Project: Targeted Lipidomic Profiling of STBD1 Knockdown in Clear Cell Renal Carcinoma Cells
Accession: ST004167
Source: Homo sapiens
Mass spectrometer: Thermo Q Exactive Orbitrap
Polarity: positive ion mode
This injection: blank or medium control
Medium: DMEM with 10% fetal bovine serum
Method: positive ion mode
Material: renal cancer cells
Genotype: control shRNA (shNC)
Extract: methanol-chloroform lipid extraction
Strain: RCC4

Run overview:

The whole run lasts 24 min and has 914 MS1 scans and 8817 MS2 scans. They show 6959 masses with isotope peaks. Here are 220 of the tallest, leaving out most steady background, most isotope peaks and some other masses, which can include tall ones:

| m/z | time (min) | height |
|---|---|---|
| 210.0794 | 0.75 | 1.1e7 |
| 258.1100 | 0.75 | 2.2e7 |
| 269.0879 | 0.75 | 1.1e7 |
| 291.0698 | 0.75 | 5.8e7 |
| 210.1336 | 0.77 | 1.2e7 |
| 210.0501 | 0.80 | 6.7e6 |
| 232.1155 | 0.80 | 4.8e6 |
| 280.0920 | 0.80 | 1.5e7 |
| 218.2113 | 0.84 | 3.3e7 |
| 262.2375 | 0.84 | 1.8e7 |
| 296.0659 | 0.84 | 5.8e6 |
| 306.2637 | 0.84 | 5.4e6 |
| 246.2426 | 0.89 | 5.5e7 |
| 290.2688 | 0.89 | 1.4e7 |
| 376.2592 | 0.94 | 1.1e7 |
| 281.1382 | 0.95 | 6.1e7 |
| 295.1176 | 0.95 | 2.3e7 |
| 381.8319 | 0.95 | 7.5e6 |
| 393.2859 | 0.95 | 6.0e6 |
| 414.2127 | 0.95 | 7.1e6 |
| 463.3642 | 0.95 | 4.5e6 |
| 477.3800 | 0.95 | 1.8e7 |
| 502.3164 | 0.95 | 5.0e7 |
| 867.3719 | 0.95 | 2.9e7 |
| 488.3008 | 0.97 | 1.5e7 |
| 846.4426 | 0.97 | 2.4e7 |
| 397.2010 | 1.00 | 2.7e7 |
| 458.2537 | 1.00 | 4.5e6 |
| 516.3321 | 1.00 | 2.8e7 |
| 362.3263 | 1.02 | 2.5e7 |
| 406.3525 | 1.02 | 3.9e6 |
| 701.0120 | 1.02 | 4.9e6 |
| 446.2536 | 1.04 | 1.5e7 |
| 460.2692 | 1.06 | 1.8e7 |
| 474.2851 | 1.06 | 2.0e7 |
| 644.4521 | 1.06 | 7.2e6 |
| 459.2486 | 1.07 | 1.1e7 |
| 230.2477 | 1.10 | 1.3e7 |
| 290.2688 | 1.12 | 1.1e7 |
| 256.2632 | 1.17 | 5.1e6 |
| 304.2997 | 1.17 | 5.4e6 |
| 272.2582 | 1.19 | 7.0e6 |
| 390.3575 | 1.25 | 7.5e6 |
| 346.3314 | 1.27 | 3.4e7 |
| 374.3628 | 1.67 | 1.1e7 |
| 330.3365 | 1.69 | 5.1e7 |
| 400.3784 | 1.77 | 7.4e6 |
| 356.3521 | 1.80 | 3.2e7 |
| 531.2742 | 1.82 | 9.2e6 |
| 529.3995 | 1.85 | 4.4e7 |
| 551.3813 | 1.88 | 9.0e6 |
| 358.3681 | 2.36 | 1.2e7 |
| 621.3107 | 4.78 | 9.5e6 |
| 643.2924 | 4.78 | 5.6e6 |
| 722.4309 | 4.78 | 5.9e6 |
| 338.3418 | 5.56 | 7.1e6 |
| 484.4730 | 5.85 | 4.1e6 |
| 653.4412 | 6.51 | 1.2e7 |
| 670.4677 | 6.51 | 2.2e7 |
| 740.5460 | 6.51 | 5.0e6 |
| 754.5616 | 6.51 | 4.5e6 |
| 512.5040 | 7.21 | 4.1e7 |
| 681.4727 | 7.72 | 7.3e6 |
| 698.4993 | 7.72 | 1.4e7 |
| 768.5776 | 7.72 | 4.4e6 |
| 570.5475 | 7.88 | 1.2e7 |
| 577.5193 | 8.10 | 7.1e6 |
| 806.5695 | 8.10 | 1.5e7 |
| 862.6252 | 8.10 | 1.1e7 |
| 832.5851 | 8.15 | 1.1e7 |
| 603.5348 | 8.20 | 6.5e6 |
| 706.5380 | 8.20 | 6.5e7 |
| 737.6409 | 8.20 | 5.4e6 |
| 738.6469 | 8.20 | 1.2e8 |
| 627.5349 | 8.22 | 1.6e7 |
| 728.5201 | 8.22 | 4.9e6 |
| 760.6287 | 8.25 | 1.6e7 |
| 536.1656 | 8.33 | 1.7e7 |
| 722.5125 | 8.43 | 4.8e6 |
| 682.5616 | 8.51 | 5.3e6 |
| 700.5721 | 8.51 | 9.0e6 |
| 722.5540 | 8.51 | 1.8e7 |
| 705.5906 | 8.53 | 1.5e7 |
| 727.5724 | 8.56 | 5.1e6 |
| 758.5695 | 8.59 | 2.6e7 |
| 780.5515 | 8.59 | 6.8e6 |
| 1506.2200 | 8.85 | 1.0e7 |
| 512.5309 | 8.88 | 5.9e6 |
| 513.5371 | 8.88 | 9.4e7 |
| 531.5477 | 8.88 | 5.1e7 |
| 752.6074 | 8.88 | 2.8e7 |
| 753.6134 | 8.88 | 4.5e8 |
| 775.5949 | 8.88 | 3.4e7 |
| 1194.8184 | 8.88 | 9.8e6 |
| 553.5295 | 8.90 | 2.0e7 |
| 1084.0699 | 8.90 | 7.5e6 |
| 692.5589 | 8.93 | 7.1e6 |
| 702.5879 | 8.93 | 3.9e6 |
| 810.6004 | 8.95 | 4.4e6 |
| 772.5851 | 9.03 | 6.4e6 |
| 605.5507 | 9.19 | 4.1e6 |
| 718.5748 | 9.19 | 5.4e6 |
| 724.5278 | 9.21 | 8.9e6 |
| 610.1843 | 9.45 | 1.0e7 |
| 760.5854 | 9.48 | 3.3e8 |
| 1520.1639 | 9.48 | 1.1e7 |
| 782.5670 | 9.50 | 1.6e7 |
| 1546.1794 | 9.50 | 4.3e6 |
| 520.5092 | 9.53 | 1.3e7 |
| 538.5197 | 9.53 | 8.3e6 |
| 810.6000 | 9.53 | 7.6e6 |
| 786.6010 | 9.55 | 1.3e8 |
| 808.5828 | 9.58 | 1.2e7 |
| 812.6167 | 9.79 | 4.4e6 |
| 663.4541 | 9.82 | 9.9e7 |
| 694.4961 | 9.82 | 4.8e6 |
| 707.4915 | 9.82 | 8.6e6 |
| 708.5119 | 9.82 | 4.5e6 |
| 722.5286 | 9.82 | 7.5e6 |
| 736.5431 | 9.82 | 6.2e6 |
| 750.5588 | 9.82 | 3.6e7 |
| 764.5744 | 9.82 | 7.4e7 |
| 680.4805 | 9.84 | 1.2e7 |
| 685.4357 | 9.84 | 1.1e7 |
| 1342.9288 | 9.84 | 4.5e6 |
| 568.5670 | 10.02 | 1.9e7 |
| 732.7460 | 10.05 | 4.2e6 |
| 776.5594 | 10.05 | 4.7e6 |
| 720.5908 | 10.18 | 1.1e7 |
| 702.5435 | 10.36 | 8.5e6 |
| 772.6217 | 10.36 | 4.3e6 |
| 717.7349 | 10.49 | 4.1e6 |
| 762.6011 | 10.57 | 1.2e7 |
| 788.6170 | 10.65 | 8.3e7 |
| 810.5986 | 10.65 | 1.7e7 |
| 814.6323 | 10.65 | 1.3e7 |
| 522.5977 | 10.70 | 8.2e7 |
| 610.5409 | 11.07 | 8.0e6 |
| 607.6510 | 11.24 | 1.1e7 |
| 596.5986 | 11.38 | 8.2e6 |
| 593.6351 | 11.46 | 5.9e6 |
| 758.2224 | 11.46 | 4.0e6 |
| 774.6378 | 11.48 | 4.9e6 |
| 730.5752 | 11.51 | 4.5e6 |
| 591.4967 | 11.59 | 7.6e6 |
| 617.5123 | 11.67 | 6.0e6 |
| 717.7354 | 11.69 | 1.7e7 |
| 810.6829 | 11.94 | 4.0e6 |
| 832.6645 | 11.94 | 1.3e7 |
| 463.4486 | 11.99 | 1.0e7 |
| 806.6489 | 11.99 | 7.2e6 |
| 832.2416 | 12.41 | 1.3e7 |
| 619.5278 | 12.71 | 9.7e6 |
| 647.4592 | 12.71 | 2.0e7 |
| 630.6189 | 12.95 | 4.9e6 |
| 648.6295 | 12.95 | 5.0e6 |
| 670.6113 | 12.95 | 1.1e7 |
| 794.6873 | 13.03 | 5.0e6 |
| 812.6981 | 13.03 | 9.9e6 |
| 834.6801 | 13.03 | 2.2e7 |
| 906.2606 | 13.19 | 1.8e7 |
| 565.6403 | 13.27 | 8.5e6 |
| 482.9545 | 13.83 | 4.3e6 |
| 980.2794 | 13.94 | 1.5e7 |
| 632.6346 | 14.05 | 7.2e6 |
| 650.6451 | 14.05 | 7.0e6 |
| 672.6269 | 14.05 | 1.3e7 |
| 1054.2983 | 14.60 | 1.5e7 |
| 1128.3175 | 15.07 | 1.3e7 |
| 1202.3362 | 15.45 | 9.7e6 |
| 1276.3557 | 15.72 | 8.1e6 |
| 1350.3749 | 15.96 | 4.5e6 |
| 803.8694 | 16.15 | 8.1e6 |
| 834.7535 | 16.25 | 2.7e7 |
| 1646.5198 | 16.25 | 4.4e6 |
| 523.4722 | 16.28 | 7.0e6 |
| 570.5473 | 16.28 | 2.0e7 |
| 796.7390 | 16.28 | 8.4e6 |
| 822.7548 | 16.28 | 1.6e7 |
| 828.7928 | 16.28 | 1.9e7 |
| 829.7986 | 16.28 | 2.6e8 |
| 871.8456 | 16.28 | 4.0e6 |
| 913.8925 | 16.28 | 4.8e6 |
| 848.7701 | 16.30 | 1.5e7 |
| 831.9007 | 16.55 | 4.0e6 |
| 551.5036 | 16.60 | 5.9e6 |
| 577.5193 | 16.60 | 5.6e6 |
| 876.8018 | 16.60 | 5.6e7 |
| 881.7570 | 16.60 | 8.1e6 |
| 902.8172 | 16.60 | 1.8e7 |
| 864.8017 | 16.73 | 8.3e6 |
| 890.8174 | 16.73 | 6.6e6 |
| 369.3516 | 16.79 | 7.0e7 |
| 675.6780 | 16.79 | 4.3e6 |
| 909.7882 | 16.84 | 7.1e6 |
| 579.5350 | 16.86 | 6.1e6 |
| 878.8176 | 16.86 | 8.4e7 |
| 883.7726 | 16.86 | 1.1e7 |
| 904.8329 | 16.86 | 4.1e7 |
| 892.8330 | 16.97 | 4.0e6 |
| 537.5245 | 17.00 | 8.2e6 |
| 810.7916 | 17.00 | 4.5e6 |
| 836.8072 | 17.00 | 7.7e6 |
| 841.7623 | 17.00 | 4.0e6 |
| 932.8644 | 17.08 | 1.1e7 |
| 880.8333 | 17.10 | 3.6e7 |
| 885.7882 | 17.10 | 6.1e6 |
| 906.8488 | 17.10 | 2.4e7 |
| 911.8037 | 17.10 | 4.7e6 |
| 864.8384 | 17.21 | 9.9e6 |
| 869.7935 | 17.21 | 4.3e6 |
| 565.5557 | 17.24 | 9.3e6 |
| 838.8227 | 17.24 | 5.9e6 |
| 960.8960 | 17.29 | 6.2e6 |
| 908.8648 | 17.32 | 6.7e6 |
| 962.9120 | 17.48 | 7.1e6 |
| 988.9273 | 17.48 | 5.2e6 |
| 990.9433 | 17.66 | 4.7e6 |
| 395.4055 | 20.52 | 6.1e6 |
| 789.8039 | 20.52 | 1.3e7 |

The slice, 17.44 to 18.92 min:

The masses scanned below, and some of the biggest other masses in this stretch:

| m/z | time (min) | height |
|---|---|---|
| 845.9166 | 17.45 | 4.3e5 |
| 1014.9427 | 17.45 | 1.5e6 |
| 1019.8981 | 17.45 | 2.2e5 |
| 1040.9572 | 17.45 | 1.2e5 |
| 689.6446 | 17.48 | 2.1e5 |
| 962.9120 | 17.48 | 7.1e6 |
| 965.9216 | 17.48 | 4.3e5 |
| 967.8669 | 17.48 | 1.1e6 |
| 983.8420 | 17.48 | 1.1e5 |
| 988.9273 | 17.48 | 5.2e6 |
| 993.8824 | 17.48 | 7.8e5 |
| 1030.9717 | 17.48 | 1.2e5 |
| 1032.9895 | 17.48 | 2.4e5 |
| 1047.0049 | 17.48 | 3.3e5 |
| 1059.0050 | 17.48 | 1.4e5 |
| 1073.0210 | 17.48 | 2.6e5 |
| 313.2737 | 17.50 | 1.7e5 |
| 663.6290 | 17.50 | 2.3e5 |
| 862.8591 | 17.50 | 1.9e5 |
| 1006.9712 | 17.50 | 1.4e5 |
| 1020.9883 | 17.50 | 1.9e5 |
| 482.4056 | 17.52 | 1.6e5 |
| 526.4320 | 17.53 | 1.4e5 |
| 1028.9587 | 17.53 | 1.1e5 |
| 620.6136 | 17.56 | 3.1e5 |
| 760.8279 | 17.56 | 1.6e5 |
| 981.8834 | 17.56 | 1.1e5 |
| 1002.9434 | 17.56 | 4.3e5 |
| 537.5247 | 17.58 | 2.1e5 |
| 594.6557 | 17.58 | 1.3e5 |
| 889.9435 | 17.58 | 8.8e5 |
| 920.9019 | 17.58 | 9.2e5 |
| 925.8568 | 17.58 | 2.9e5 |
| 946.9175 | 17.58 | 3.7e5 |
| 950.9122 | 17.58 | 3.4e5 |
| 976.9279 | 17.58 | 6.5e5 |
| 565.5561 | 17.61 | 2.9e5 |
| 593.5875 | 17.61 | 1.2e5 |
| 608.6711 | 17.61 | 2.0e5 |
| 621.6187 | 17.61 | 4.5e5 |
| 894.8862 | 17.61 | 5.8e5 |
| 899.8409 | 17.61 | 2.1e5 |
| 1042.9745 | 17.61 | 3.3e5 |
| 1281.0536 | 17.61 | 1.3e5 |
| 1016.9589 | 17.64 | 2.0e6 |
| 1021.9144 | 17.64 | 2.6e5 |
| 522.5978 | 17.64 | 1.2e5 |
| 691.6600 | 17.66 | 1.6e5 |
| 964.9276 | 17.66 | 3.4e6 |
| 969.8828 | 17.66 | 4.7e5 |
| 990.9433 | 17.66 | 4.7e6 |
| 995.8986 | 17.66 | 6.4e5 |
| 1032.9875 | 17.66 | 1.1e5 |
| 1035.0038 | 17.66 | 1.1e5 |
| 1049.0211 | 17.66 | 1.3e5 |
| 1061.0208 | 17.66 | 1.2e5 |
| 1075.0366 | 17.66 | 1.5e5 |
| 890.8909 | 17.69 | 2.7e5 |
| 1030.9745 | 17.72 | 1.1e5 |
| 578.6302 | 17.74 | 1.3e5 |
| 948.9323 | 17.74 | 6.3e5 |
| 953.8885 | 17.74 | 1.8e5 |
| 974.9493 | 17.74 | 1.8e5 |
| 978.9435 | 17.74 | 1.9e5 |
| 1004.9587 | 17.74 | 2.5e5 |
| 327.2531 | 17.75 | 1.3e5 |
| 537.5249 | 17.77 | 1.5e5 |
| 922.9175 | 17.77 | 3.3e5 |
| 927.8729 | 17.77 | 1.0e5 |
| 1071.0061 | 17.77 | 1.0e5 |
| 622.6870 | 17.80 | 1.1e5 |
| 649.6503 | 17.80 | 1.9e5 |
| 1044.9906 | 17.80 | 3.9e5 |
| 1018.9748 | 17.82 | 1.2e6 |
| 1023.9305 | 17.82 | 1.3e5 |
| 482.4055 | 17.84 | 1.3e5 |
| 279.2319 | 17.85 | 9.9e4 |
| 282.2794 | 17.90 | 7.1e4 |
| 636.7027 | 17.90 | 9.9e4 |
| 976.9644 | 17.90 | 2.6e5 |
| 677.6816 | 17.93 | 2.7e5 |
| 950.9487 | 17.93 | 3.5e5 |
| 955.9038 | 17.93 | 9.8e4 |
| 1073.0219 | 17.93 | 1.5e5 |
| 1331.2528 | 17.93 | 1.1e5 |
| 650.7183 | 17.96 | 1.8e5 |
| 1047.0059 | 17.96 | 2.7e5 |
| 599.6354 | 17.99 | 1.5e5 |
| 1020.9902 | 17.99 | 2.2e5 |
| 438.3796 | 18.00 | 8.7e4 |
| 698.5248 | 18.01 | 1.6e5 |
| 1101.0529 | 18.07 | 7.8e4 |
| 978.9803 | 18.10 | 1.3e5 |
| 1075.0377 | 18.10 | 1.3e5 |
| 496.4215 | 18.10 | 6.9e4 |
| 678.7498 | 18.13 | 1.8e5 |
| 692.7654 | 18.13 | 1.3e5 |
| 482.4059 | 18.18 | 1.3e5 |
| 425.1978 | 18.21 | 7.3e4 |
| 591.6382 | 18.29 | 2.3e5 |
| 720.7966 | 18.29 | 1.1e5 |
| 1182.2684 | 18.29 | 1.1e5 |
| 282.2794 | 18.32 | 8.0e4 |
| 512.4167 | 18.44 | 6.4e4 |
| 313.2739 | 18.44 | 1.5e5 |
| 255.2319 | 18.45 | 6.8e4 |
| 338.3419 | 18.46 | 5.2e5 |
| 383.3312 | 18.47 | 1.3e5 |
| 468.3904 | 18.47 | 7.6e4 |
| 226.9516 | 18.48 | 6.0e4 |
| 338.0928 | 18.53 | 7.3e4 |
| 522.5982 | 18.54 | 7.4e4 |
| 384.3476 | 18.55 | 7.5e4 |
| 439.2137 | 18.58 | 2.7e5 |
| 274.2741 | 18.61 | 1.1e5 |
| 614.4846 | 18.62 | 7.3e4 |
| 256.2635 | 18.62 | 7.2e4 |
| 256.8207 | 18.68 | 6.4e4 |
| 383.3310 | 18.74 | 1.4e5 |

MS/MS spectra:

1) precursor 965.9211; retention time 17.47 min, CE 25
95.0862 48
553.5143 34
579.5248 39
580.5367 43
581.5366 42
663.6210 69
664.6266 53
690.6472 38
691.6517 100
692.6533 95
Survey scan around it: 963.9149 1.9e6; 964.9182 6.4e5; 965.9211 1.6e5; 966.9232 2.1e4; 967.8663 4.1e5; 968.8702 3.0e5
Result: The ion is C60H121N2O6+. This ion alone may not settle the call. (p = 0.96).
Assigned peaks:
  664.6266 = C42H82NO4+
  95.0862 = C7H11+

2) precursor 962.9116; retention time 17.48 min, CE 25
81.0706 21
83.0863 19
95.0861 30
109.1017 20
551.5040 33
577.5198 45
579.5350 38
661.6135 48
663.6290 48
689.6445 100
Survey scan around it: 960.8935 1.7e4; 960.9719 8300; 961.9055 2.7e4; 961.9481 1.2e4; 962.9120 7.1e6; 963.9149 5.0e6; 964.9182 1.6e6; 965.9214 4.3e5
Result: triacylglycerol; TG 58:1; C61H116O6; [M+NH4]+. Sum composition; the individual chains are not resolved.
Assigned peaks:
  109.1017 = C8H13+
  95.0861 = C7H11+
  83.0863 = C6H11+
  81.0706 = C6H9+

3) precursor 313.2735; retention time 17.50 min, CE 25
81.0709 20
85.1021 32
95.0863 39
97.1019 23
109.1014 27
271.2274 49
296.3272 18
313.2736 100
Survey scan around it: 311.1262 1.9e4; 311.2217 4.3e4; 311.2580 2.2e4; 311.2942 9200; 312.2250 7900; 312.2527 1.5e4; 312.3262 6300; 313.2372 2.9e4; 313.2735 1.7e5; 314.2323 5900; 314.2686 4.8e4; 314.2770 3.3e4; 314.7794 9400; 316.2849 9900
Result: The ion is C19H37O3+. (p = 1.00).
Assigned peaks:
  313.2736 = precursor
  271.2274 = C16H31O3+
  109.1014 = C8H13+
  97.1019 = C7H13+
  95.0863 = C7H11+
  85.1021 = C6H13+
  81.0709 = C6H9+

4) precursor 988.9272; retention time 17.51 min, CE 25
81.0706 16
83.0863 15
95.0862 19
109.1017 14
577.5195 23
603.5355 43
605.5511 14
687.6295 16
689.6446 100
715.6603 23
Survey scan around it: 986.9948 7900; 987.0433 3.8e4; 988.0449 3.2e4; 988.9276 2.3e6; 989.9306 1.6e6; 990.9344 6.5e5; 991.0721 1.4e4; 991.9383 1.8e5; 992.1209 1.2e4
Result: Lipid: TG 60:2 (C63H118O6, [M+NH4]+).
Assigned peaks:
  109.1017 = C8H13+
  95.0862 = C7H11+
  83.0863 = C6H11+
  81.0706 = C6H9+

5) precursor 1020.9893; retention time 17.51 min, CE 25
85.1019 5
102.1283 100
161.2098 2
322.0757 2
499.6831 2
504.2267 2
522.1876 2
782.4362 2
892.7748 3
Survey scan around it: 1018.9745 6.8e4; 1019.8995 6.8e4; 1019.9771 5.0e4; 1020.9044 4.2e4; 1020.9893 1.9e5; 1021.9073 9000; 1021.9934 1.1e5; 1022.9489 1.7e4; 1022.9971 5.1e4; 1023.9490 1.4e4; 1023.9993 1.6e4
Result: Tentative composition C65H130NO6+. (p = 0.78).
Assigned peaks:
  85.1019 = C6H13+

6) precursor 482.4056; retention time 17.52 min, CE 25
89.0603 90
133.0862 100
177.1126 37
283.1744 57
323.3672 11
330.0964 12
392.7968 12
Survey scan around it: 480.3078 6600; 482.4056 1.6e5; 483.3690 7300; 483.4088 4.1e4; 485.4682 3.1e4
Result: Ion C25H56NO7+, likely [M+NH4]+ of C25H52O7; structure open. (p = 0.92).
Ranked candidates for C25H52O7 [M+NH4]+:
  CCCCCCCCCCCCCOCCOCCOCCOCCOCCOCCO: 28%
  CCCCCCCCCCCC(C)OCCOCCOCCOCCOCCOCCO (in silico): 6%
  not listed: 66%

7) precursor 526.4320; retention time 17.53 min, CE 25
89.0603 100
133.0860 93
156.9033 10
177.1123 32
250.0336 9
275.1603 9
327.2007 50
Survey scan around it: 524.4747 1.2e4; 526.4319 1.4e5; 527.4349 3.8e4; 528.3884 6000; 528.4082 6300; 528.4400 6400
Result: Ion C27H60NO8+, likely [M+NH4]+ of C27H56O8; structure open. (p = 0.98).
Ranked candidates for C27H56O8 [M+NH4]+:
  CCCCCCCCCCCCCOCCOCCOCCOCCOCCOCCOCCO: 19%
  CCCCCCCCCCCC(C)OCCOCCOCCOCCOCCOCCOCCO (in silico): 10%
  not listed: 71%

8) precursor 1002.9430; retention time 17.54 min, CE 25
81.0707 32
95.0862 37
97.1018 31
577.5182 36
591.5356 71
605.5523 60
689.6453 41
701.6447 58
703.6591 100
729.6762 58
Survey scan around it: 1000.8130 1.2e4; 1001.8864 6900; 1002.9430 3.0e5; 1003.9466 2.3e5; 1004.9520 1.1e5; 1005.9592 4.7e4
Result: [M+NH4]+ of TG 61:2, C64H120O6 (rule-based lipid annotation).
Assigned peaks:
  605.5523 = C39H73O4+
  97.1018 = C7H13+
  95.0862 = C7H11+
  81.0707 = C6H9+

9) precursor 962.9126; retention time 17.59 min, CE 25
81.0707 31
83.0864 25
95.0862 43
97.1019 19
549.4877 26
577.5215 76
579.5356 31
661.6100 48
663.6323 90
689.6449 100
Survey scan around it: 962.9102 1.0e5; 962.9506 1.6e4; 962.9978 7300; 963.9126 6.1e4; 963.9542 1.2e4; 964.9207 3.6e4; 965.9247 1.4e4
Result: [M+NH4]+ of TG 58:1, C61H116O6 (rule-based lipid annotation). Only the total of carbons and double bonds is known.
Assigned peaks:
  663.6323 = C43H83O4+
  577.5215 = C37H69O4+
  97.1019 = C7H13+
  95.0862 = C7H11+
  83.0864 = C6H11+
  81.0707 = C6H9+

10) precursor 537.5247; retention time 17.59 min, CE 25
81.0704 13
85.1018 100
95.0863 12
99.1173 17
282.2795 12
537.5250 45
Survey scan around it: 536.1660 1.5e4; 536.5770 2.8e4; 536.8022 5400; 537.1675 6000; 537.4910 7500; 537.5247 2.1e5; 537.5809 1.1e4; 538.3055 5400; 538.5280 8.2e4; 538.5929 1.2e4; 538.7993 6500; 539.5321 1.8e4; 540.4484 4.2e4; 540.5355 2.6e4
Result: Tentative composition C35H69O3+. (p = 0.51).
Assigned peaks:
  537.5250 = precursor
  99.1173 = C7H15+
  95.0863 = C7H11+
  85.1018 = C6H13+
  81.0704 = C6H9+

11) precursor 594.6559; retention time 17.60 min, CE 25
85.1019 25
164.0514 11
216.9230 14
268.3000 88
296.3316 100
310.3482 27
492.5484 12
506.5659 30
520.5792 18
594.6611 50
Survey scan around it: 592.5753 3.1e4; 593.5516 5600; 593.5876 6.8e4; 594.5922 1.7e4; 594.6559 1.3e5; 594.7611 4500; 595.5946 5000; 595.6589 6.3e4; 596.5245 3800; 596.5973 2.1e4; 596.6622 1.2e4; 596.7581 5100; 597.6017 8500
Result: Tentative composition C40H84NO+.

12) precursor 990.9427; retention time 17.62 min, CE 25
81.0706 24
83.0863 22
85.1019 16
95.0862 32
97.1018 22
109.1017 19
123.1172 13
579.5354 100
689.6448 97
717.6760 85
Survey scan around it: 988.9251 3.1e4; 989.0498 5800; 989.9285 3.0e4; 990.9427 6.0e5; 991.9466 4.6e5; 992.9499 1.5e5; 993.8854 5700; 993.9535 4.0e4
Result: Lipid: TG 60:1 (C63H120O6, [M+NH4]+).
Assigned peaks:
  123.1172 = C9H15+
  109.1017 = C8H13+
  97.1018 = C7H13+
  95.0862 = C7H11+
  85.1019 = C6H13+
  83.0863 = C6H11+
  81.0706 = C6H9+

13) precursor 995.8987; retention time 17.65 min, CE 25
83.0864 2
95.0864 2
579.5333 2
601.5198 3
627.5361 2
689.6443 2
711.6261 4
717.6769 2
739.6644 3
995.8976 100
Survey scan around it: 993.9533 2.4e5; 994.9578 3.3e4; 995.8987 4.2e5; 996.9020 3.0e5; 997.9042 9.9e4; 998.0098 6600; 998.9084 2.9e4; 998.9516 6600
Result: Comes out with scan 12, and together they fit one molecule, C63H120O6, as [M+NH4]+ there and [M+Na]+ here. That would make the ion C63H120NaO6+.
Assigned peaks:
  995.8976 = precursor
  689.6443 = C43H86NaO4+
  627.5361 = C39H72NaO4+
  601.5198 = C37H70NaO4+
  579.5333 = C35H72NaO4+
  95.0864 = C7H11+
  83.0864 = C6H11+

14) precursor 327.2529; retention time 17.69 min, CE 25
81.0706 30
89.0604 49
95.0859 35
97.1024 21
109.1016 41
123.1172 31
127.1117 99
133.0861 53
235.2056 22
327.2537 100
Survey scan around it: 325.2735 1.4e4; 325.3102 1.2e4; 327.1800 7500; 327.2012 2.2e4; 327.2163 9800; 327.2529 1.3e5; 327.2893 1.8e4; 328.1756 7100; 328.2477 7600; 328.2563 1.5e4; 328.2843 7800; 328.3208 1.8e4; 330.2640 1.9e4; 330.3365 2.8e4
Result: The ion is C19H35O4+. (p = 1.00).
Assigned peaks:
  327.2537 = precursor
  127.1117 = C8H15O+
  123.1172 = C9H15+
  109.1016 = C8H13+
  97.1024 = C7H13+
  95.0859 = C7H11+
  81.0706 = C6H9+

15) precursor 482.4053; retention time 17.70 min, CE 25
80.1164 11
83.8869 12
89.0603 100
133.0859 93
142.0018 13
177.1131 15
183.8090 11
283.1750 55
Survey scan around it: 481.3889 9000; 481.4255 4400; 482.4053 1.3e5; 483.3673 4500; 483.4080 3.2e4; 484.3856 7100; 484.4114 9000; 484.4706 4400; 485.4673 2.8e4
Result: Ion C25H56NO7+, likely [M+NH4]+ of C25H52O7; structure open. (p = 0.92).
Ranked candidates for C25H52O7 [M+NH4]+:
  CCCCCCCCCCCCCOCCOCCOCCOCCOCCOCCO: 28%
  CCCCCCCCCCCC(C)OCCOCCOCCOCCOCCOCCO (in silico): 6%
  not listed: 66%

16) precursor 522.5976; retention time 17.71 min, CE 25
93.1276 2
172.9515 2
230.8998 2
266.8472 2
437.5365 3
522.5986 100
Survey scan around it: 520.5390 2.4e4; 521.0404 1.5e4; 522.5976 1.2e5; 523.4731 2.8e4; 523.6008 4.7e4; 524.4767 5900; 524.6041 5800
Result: Tentative composition C36H76N+.

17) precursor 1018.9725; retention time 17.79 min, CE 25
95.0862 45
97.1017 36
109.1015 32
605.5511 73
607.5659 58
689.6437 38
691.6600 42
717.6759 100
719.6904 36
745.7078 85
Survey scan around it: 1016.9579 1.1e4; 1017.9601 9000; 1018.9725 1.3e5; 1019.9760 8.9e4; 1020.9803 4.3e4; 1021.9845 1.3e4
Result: [M+NH4]+ of TG 62:1, C65H124O6 (rule-based lipid annotation). Sum composition; the individual chains are not resolved.
Assigned peaks:
  109.1015 = C8H13+
  97.1017 = C7H13+
  95.0862 = C7H11+

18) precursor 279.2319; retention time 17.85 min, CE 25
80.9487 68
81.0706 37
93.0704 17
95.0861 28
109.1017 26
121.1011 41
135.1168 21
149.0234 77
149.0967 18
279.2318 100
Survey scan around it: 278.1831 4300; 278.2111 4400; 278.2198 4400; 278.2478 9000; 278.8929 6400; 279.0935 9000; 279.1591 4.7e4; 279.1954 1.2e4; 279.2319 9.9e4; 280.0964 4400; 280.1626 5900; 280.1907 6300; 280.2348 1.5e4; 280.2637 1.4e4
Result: The ion is C18H31O2+. (p = 1.00).
Assigned peaks:
  279.2318 = precursor
  149.0967 = C10H13O+
  135.1168 = C10H15+
  121.1011 = C9H13+
  109.1017 = C8H13+
  95.0861 = C7H11+
  93.0704 = C7H9+
  81.0706 = C6H9+

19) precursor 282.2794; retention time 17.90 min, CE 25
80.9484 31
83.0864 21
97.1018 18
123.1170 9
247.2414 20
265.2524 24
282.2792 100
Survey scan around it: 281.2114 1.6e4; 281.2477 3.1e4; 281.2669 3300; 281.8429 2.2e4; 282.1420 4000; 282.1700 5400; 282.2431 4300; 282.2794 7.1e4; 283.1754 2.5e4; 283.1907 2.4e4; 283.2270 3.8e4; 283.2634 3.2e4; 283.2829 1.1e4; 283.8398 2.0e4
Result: The ion is C18H36NO+.

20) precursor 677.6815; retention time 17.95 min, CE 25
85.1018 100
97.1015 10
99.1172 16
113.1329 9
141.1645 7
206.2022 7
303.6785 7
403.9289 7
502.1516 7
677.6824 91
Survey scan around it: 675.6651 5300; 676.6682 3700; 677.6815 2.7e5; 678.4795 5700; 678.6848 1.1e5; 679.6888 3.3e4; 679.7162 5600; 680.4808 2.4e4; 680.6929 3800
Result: Tentative formulas, best first: C45H89O3+ 0.90. Top candidate: [M+H]+ of C45H88O3. Assuming C45H89O3+: peaks explained: 141.1645 C10H21+, 113.1329 C8H17+, 99.1172 C7H15+, 97.1015 C7H13+, 85.1018 C6H13+. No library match.

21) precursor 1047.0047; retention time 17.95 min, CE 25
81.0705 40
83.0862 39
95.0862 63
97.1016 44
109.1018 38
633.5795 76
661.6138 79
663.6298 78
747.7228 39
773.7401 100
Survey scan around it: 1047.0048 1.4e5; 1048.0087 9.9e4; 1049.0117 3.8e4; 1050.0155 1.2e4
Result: Tentative composition C67H132NO6+.
Assigned peaks:
  773.7401 = C51H97O4+
  663.6298 = C43H83O4+
  109.1018 = C8H13+
  97.1016 = C7H13+
  95.0862 = C7H11+
  83.0862 = C6H11+
  81.0705 = C6H9+

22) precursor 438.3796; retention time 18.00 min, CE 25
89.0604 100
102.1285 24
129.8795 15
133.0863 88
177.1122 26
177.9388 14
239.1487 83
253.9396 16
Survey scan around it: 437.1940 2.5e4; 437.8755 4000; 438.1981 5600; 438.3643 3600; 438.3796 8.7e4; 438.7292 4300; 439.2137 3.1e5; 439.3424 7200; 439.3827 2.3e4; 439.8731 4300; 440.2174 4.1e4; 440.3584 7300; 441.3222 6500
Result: The ion is C23H52NO6+. (p = 0.96)

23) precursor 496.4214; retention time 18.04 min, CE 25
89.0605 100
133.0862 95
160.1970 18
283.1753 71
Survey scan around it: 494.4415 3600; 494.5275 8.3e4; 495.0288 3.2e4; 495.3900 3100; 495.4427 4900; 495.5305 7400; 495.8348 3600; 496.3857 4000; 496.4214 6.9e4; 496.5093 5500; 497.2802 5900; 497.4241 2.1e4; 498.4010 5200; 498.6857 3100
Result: Ion C26H58NO7+, likely [M+NH4]+ of C26H54O7; structure open. (p = 0.90) Class: Organooxygen compounds.

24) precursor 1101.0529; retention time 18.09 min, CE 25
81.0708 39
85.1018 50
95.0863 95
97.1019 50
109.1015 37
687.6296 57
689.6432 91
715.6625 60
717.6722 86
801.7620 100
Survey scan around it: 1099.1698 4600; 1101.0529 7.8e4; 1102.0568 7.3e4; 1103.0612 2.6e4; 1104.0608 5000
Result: The ion is C71H138NO6+. (p = 0.97).
Assigned peaks:
  801.7620 = C52H99NO4+•
  715.6625 = C47H87O4+
  109.1015 = C8H13+
  97.1019 = C7H13+
  95.0863 = C7H11+
  85.1018 = C6H13+
  81.0708 = C6H9+

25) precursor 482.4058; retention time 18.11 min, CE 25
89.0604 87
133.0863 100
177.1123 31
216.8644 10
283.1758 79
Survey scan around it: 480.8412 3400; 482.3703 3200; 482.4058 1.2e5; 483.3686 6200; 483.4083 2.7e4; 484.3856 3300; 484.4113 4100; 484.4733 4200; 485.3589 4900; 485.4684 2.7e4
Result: [M+NH4]+ of C25H52O7; a weak lead is CCCCCCCCCCCCCOCCOCCOCCOCCOCCOCCO or something close to it. (p = 0.52). Class: Organooxygen compounds.
Ranked candidates for C25H52O7 [M+NH4]+:
  CCCCCCCCCCCCCOCCOCCOCCOCCOCCOCCO: 32%
  not listed: 68%
Assigned peaks:
  283.1758 = C12H27O7+

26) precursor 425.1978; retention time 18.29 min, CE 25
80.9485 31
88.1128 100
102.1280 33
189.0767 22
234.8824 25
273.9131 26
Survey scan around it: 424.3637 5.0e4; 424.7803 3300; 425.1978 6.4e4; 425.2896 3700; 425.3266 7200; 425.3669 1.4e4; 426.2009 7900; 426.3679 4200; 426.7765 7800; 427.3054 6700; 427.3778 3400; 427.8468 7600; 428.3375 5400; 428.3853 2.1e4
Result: Low-mass fragments fit 102.1280 C6H16N+, 88.1128 C5H14N+. No confident formula. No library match.

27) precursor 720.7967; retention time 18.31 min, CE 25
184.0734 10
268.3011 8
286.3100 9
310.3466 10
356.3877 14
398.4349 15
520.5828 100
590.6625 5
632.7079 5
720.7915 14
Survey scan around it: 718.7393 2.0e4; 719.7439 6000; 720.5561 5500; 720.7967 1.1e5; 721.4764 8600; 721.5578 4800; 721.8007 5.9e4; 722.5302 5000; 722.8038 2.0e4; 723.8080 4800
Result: Tentative formulas, best first: C49H102NO+ 0.75. Assuming C49H102NO+: peaks explained: 632.7079 C44H90N+, 590.6625 C41H84N+, 520.5828 C36H74N+, 268.3011 C18H38N+. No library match.

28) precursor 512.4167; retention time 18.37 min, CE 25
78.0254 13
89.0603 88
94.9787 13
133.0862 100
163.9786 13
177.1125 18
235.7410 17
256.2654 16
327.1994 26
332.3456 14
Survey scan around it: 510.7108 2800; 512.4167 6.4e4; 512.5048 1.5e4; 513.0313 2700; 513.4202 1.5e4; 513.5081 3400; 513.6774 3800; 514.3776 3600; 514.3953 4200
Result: Ion C26H58NO8+, likely [M+NH4]+ of C26H54O8; structure open. (p = 0.93).
Assigned peaks:
  256.2654 = C16H34NO+
  177.1125 = C8H17O4+
  133.0862 = C6H13O3+
  89.0603 = C4H9O2+

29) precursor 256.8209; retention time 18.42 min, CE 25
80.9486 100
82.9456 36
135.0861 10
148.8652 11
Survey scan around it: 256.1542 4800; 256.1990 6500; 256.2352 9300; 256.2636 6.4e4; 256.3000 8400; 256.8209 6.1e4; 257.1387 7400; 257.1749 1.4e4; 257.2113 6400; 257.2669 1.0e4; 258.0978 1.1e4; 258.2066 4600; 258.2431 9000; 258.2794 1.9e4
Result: Likely inorganic or metal-containing ion. (p = 0.65)

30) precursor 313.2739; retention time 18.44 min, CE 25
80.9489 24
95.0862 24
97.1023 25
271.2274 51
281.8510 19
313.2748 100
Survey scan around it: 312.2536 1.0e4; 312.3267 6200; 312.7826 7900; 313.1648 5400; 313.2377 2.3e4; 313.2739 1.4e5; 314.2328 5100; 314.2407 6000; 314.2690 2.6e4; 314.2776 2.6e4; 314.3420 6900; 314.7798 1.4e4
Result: The ion is C19H37O3+. This scan alone may not settle the call. (p = 0.98).
Assigned peaks:
  313.2748 = precursor
  271.2274 = C16H31O3+
  97.1023 = C7H13+
  95.0862 = C7H11+

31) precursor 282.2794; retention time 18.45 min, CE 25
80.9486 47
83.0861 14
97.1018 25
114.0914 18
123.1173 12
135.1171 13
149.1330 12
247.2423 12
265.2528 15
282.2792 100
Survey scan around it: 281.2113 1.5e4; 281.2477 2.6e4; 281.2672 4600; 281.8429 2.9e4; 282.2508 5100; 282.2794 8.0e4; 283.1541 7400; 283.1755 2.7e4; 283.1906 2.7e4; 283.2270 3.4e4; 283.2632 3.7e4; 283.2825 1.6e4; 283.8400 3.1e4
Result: The ion is C18H36NO+. (p = 1.00).
Assigned peaks:
  282.2792 = precursor
  247.2423 = C18H31+
  149.1330 = C11H17+
  135.1171 = C10H15+
  123.1173 = C9H15+
  114.0914 = C6H12NO+
  97.1018 = C7H13+
  83.0861 = C6H11+

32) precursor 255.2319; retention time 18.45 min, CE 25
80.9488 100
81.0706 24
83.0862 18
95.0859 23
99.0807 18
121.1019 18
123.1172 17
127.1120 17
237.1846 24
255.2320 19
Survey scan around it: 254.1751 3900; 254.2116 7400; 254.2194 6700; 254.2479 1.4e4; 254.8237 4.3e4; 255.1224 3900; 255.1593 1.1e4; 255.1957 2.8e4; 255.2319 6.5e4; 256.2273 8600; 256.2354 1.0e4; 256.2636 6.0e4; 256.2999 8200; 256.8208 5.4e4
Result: The ion is C16H31O2+. (p = 0.98) The spectrum may be mixed.
Ranked candidates for C16H30O2 [M+H]+:
  11Z-Tetradecenyl acetate, CCC=CCCCCCCCCCCOC(C)=O: 8%
  16-Hexadecanolide, O=C1CCCCCCCCCCCCCCCO1: 6%
  not listed: 86%
Assigned peaks:
  255.2320 = precursor
  127.1120 = C8H15O+
  123.1172 = C9H15+
  121.1019 = C9H13+
  99.0807 = C6H11O+
  95.0859 = C7H11+
  83.0862 = C6H11+
  81.0706 = C6H9+

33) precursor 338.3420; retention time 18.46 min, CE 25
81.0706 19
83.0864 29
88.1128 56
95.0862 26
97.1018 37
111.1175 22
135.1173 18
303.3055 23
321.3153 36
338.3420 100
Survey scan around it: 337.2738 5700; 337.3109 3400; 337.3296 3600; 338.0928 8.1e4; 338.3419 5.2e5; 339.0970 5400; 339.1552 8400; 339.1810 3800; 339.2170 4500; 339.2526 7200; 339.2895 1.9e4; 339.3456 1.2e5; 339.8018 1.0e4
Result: Ion C22H44NO+, likely [M+H]+ of C22H43NO; structure open. (p = 0.96).
Assigned peaks:
  338.3420 = precursor
  303.3055 = C22H39+
  135.1173 = C10H15+
  111.1175 = C8H15+
  97.1018 = C7H13+
  95.0862 = C7H11+
  88.1128 = C5H14N+
  83.0864 = C6H11+
  81.0706 = C6H9+

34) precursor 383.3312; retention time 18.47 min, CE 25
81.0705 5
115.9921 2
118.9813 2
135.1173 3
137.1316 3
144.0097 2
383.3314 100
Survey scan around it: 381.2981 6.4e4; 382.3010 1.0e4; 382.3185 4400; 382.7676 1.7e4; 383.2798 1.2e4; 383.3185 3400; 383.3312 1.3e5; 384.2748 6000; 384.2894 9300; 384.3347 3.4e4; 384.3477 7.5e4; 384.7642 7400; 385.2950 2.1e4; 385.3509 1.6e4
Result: Tentative composition C27H43O+.

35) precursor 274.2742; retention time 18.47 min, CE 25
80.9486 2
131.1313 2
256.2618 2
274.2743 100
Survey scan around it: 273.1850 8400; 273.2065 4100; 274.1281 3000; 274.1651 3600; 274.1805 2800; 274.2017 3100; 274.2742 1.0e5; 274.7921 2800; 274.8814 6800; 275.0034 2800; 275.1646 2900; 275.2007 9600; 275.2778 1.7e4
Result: Tentative composition C16H36NO2+.

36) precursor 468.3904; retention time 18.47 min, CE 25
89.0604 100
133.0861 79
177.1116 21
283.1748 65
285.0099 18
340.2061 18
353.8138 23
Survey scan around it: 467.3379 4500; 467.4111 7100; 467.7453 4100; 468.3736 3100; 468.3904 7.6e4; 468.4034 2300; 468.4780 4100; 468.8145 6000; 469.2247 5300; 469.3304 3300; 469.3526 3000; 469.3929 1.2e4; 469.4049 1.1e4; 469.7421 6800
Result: Ion C24H54NO7+, likely [M+NH4]+ of C24H50O7; structure open. This scan alone may not settle the call. (p = 0.75).
Ranked candidates for C24H50O7 [M+NH4]+:
  Hexaethylene glycol monododecyl ether, CCCCCCCCCCCCOCCOCCOCCOCCOCCOCCO: 26%
  not listed: 74%

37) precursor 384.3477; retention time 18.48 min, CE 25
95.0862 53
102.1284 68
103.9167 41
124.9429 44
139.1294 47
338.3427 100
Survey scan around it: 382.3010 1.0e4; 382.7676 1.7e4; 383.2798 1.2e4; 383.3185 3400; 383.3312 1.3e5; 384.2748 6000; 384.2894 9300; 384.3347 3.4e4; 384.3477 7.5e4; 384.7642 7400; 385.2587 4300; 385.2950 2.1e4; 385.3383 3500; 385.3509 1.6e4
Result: The ion is C23H46NO3+. (p = 0.96).
Ranked candidates for C23H45NO3 [M+H]+:
  5-(octadecylamino)-5-oxopentanoic acid, CCCCCCCCCCCCCCCCCCNC(=O)CCCC(=O)O: 9%
  2-amino-2-pentanoyloctadecanoic acid, CCCCCCCCCCCCCCCCC(N)(C(=O)O)C(=O)CCCC: 4%
  not listed: 87%
Assigned peaks:
  338.3427 = C22H44NO+
  102.1284 = C6H16N+
  95.0862 = C7H11+

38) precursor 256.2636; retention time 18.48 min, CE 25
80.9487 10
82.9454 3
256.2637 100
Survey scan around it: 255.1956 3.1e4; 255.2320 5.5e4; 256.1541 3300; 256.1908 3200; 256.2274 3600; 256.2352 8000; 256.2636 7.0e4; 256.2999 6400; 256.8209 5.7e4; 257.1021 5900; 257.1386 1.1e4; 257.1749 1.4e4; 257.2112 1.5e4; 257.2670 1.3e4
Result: Tentative composition C16H34NO+. This ion alone may not settle the call.

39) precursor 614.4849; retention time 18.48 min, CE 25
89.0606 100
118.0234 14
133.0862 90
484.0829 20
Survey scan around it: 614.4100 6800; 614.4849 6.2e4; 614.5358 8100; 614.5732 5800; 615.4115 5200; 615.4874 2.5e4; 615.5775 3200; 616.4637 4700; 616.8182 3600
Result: Tentative composition C31H68NO10+. (p = 0.64).
Ranked candidates for C31H64O10 [M+NH4]+:
  CCCCCCCCCCCCCOCCOCCOCCOCCOCCOCCOCCOCCOCCO: 35%
  not listed: 65%
Assigned peaks:
  133.0862 = C6H13O3+
  89.0606 = C4H9O2+

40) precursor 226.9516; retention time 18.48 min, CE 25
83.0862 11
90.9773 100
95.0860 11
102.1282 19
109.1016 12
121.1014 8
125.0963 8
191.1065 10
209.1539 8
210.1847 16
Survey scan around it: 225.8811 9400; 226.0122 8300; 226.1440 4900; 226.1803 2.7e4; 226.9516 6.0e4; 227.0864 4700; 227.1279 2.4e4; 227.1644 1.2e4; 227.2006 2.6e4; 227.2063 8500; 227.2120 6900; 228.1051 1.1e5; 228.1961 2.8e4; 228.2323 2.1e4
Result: Likely salt cluster ion. This scan alone may not settle the call. (p = 0.95) The spectrum may be mixed.

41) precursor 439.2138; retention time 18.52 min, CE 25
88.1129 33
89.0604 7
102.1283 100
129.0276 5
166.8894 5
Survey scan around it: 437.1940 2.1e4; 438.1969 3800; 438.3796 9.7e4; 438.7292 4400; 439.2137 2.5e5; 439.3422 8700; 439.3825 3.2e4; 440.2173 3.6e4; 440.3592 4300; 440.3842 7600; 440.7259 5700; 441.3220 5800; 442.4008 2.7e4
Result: Low-mass fragments fit 102.1283 C6H16N+, 89.0604 C4H9O2+, 88.1129 C5H14N+. No confident formula. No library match.

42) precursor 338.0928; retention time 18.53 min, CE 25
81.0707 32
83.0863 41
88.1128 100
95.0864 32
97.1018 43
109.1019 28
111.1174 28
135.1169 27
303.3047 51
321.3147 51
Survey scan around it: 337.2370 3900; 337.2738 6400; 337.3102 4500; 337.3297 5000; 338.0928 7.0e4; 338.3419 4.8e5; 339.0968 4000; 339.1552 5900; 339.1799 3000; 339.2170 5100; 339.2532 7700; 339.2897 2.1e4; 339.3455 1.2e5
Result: Low-mass fragments fit 111.1174 C8H15+, 109.1019 C8H13+, 97.1018 C7H13+, 95.0864 C7H11+, 88.1128 C5H14N+, 83.0863 C6H11+, 81.0707 C6H9+. No confident formula. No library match. The spectrum may be mixed.

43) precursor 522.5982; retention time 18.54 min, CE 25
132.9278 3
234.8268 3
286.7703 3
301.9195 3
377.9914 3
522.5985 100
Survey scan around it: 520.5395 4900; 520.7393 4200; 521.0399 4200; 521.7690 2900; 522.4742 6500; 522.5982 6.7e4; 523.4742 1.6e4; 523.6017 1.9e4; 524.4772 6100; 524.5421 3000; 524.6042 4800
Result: Tentative composition C36H76N+.

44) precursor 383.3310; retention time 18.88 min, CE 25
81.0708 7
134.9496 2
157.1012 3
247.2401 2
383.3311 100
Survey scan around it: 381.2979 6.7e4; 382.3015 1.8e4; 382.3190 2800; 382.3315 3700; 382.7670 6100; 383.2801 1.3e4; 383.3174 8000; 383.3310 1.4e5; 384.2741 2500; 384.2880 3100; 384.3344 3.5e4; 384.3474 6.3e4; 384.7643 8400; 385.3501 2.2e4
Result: The ion is C27H43O+. (p = 0.95).
Ranked candidates:
  CC(C)CCCC(C)C1CCC2C3=CC=C4CC(O)C=CC4(C)C3CCC21C as [M+H]+: 24%
  7-Oxocholesterol, CC(C)CCCC(C)C1CCC2C3C(=O)C=C4CC(O)CCC4(C)C3CCC12C as [M+H-H2O]+: 8%
  CC(C)CCCC(C)C1CCC2C3C(O)C=C4CC(O)CCC4(CO)C3CCC12C as [M+H-2H2O]+: 6%
  not listed: 62%
Assigned peaks:
  383.3311 = precursor
  157.1012 = C12H13+
  81.0708 = C6H9+

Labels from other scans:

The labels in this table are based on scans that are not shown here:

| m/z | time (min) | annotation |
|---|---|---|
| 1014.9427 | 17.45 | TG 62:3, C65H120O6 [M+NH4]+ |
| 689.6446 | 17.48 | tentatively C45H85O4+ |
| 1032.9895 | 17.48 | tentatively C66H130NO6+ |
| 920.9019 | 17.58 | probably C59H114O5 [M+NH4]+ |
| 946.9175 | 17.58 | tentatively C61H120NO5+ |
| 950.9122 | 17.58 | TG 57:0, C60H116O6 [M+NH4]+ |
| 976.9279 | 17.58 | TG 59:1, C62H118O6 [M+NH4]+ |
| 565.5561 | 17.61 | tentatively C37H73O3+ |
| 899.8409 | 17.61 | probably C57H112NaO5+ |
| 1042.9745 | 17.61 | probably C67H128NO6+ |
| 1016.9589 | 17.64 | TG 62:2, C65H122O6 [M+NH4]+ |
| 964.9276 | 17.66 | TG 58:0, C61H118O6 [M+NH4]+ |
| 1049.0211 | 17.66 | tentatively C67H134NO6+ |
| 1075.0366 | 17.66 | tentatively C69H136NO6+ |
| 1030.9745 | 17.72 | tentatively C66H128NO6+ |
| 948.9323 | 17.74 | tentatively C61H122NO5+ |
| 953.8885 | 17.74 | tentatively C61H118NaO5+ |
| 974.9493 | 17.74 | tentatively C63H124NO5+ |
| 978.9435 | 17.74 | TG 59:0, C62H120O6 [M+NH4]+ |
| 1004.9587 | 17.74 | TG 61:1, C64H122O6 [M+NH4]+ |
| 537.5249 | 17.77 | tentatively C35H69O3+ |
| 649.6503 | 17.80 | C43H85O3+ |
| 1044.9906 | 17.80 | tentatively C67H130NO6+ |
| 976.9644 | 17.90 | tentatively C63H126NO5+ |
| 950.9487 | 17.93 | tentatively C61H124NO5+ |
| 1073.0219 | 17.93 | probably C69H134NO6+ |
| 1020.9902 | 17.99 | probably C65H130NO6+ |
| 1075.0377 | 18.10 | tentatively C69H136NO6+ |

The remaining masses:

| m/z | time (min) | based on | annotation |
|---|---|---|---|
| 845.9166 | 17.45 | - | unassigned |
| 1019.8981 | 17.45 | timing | probably [M+Na]+ of the molecule that gives 1014.9427 (TG 62:3) |
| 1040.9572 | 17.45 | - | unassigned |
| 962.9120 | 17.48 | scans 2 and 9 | TG 58:1, C61H116O6 [M+NH4]+ |
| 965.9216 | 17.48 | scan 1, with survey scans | probably an isotope peak of 962.9120, and not the ion that its scan alone suggests |
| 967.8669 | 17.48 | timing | probably [M+Na]+ of the molecule that gives 962.9120 (TG 58:1) |
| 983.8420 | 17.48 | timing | probably [M+K]+ of the molecule that gives 962.9120 (TG 58:1) |
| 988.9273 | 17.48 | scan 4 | TG 60:2, C63H118O6 [M+NH4]+ |
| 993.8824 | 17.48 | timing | probably [M+Na]+ of the molecule that gives 988.9273 (TG 60:2) |
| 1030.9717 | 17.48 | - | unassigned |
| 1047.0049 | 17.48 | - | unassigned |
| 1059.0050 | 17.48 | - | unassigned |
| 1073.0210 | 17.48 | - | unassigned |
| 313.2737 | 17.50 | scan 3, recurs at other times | C19H37O3+ (perhaps background, or a peak's tail) |
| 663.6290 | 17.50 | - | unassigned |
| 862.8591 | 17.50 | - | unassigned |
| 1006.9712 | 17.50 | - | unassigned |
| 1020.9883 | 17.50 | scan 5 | tentatively C65H130NO6+ |
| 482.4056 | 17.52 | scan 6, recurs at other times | probably C25H52O7 [M+NH4]+ (perhaps background, or a peak's tail) |
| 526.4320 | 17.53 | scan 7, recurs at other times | probably C27H56O8 [M+NH4]+ (perhaps background, or a peak's tail) |
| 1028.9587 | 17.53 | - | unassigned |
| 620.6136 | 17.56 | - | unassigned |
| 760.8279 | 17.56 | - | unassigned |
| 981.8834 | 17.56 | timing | probably [M+Na]+ of the molecule that gives 976.9279 (TG 59:1) |
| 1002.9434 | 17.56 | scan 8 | TG 61:2, C64H120O6 [M+NH4]+ |
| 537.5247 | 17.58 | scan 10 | tentatively C35H69O3+ |
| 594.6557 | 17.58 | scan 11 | tentatively C40H84NO+ |
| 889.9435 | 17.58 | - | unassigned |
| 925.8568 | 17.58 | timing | probably [M+Na]+ of the molecule that gives 920.9019 (C59H114O5) |
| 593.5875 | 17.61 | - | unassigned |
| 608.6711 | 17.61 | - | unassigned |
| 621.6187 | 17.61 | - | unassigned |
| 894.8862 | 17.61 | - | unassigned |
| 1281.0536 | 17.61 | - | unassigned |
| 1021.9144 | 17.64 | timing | probably [M+Na]+ of the molecule that gives 1016.9589 (TG 62:2) |
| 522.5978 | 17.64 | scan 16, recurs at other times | tentatively C36H76N+ (perhaps background, or a peak's tail) |
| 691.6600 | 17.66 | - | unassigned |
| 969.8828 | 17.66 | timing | probably [M+Na]+ of the molecule that gives 964.9276 (TG 58:0) |
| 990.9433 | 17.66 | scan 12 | TG 60:1, C63H120O6 [M+NH4]+ |
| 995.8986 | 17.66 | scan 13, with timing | probably [M+Na]+ of the molecule that gives 990.9433 (TG 60:1) |
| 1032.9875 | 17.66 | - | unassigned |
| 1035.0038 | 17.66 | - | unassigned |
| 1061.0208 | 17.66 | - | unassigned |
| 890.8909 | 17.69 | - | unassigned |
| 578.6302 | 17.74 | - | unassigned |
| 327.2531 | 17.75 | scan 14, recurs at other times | C19H35O4+ (perhaps background, or a peak's tail) |
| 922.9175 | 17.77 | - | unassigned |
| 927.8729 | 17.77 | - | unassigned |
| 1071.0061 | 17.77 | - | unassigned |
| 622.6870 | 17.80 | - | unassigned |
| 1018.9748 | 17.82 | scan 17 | TG 62:1, C65H124O6 [M+NH4]+ |
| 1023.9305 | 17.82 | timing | probably [M+Na]+ of the molecule that gives 1018.9748 (TG 62:1) |
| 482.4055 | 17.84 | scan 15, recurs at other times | probably C25H52O7 [M+NH4]+ (perhaps background, or a peak's tail) |
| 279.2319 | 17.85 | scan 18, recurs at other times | C18H31O2+ (perhaps background, or a peak's tail) |
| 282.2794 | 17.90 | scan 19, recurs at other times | probably C18H36NO+ (perhaps background, or a peak's tail) |
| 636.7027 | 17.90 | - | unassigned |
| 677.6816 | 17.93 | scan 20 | unassigned |
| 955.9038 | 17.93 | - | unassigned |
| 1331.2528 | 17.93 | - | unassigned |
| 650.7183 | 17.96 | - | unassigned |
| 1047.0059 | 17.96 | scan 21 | tentatively C67H132NO6+ |
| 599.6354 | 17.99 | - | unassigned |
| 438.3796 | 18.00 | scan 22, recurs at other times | C23H52NO6+ (perhaps background, or a peak's tail) |
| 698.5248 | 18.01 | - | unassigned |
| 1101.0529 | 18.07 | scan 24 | C71H138NO6+ |
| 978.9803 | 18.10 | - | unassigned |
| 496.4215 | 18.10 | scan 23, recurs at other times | probably C26H54O7 [M+NH4]+ (perhaps background, or a peak's tail) |
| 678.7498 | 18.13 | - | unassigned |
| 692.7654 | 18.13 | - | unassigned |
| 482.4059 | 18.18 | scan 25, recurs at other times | tentatively CCCCCCCCCCCCCOCCOCCOCCOCCOCCOCCO or an isomer, C25H52O7 [M+NH4]+, usually a lab contaminant (perhaps background, or a peak's tail) |
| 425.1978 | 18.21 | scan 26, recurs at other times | unassigned (perhaps background, or a peak's tail) |
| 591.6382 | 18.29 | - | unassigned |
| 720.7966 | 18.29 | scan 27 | unassigned |
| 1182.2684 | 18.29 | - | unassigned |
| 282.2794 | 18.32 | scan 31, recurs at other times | C18H36NO+ (perhaps background, or a peak's tail) |
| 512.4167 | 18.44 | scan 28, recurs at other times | probably C26H54O8 [M+NH4]+ (perhaps background, or a peak's tail) |
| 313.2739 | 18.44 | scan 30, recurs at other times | probably C19H37O3+ (perhaps background, or a peak's tail) |
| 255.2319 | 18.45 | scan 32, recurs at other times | C16H31O2+ (the spectrum may be mixed) (perhaps background, or a peak's tail) |
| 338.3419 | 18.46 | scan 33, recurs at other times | probably C22H43NO [M+H]+ (perhaps background, or a peak's tail) |
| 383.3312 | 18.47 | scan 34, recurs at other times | tentatively C27H43O+ (perhaps background, or a peak's tail) |
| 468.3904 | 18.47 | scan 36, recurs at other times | probably C24H50O7 [M+NH4]+ (perhaps background, or a peak's tail) |
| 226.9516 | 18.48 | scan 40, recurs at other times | probably a salt cluster ion (perhaps background, or a peak's tail) |
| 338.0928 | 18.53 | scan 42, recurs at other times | unassigned (perhaps background, or a peak's tail) |
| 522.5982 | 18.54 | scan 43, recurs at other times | tentatively C36H76N+ (perhaps background, or a peak's tail) |
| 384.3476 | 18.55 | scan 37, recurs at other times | C23H46NO3+ (perhaps background, or a peak's tail) |
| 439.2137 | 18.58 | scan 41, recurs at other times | unassigned (perhaps background, or a peak's tail) |
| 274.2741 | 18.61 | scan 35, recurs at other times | tentatively C16H36NO2+ (perhaps background, or a peak's tail) |
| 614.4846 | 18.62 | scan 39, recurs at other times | tentatively C31H68NO10+ (perhaps background, or a peak's tail) |
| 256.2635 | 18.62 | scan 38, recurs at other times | tentatively C16H34NO+ (perhaps background, or a peak's tail) |
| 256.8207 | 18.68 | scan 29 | probably an inorganic or metal-containing ion |
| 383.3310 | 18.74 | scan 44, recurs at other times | C27H43O+ (perhaps background, or a peak's tail) |

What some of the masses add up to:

- At 17.45 min, 2 masses probably come from one molecule, TG 62:3 (C65H120O6): 1014.9427 [M+NH4]+ and 1019.8981 [M+Na]+.
- At 17.48 min, 3 masses probably come from one molecule, TG 58:1 (C61H116O6): 962.9120 [M+NH4]+, 967.8669 [M+Na]+ and 983.8420 [M+K]+.
- At 17.48 min, 2 masses probably come from one molecule, TG 60:2 (C63H118O6): 988.9273 [M+NH4]+ and 993.8824 [M+Na]+.
- At 17.58 min, 2 masses probably come from one molecule, TG 59:1 (C62H118O6): 976.9279 [M+NH4]+ and 981.8834 [M+Na]+.
- At 17.58 min, 2 masses probably come from one molecule, C59H114O5: 920.9019 [M+NH4]+ and 925.8568 [M+Na]+.
- At 17.64 min, 2 masses probably come from one molecule, TG 62:2 (C65H122O6): 1016.9589 [M+NH4]+ and 1021.9144 [M+Na]+.
- At 17.66 min, 2 masses probably come from one molecule, TG 60:1 (C63H120O6): 990.9433 [M+NH4]+ and 995.8986 [M+Na]+.
- At 17.66 min, 2 masses probably come from one molecule, TG 58:0 (C61H118O6): 964.9276 [M+NH4]+ and 969.8828 [M+Na]+.
- At 17.82 min, 2 masses probably come from one molecule, TG 62:1 (C65H124O6): 1018.9748 [M+NH4]+ and 1023.9305 [M+Na]+.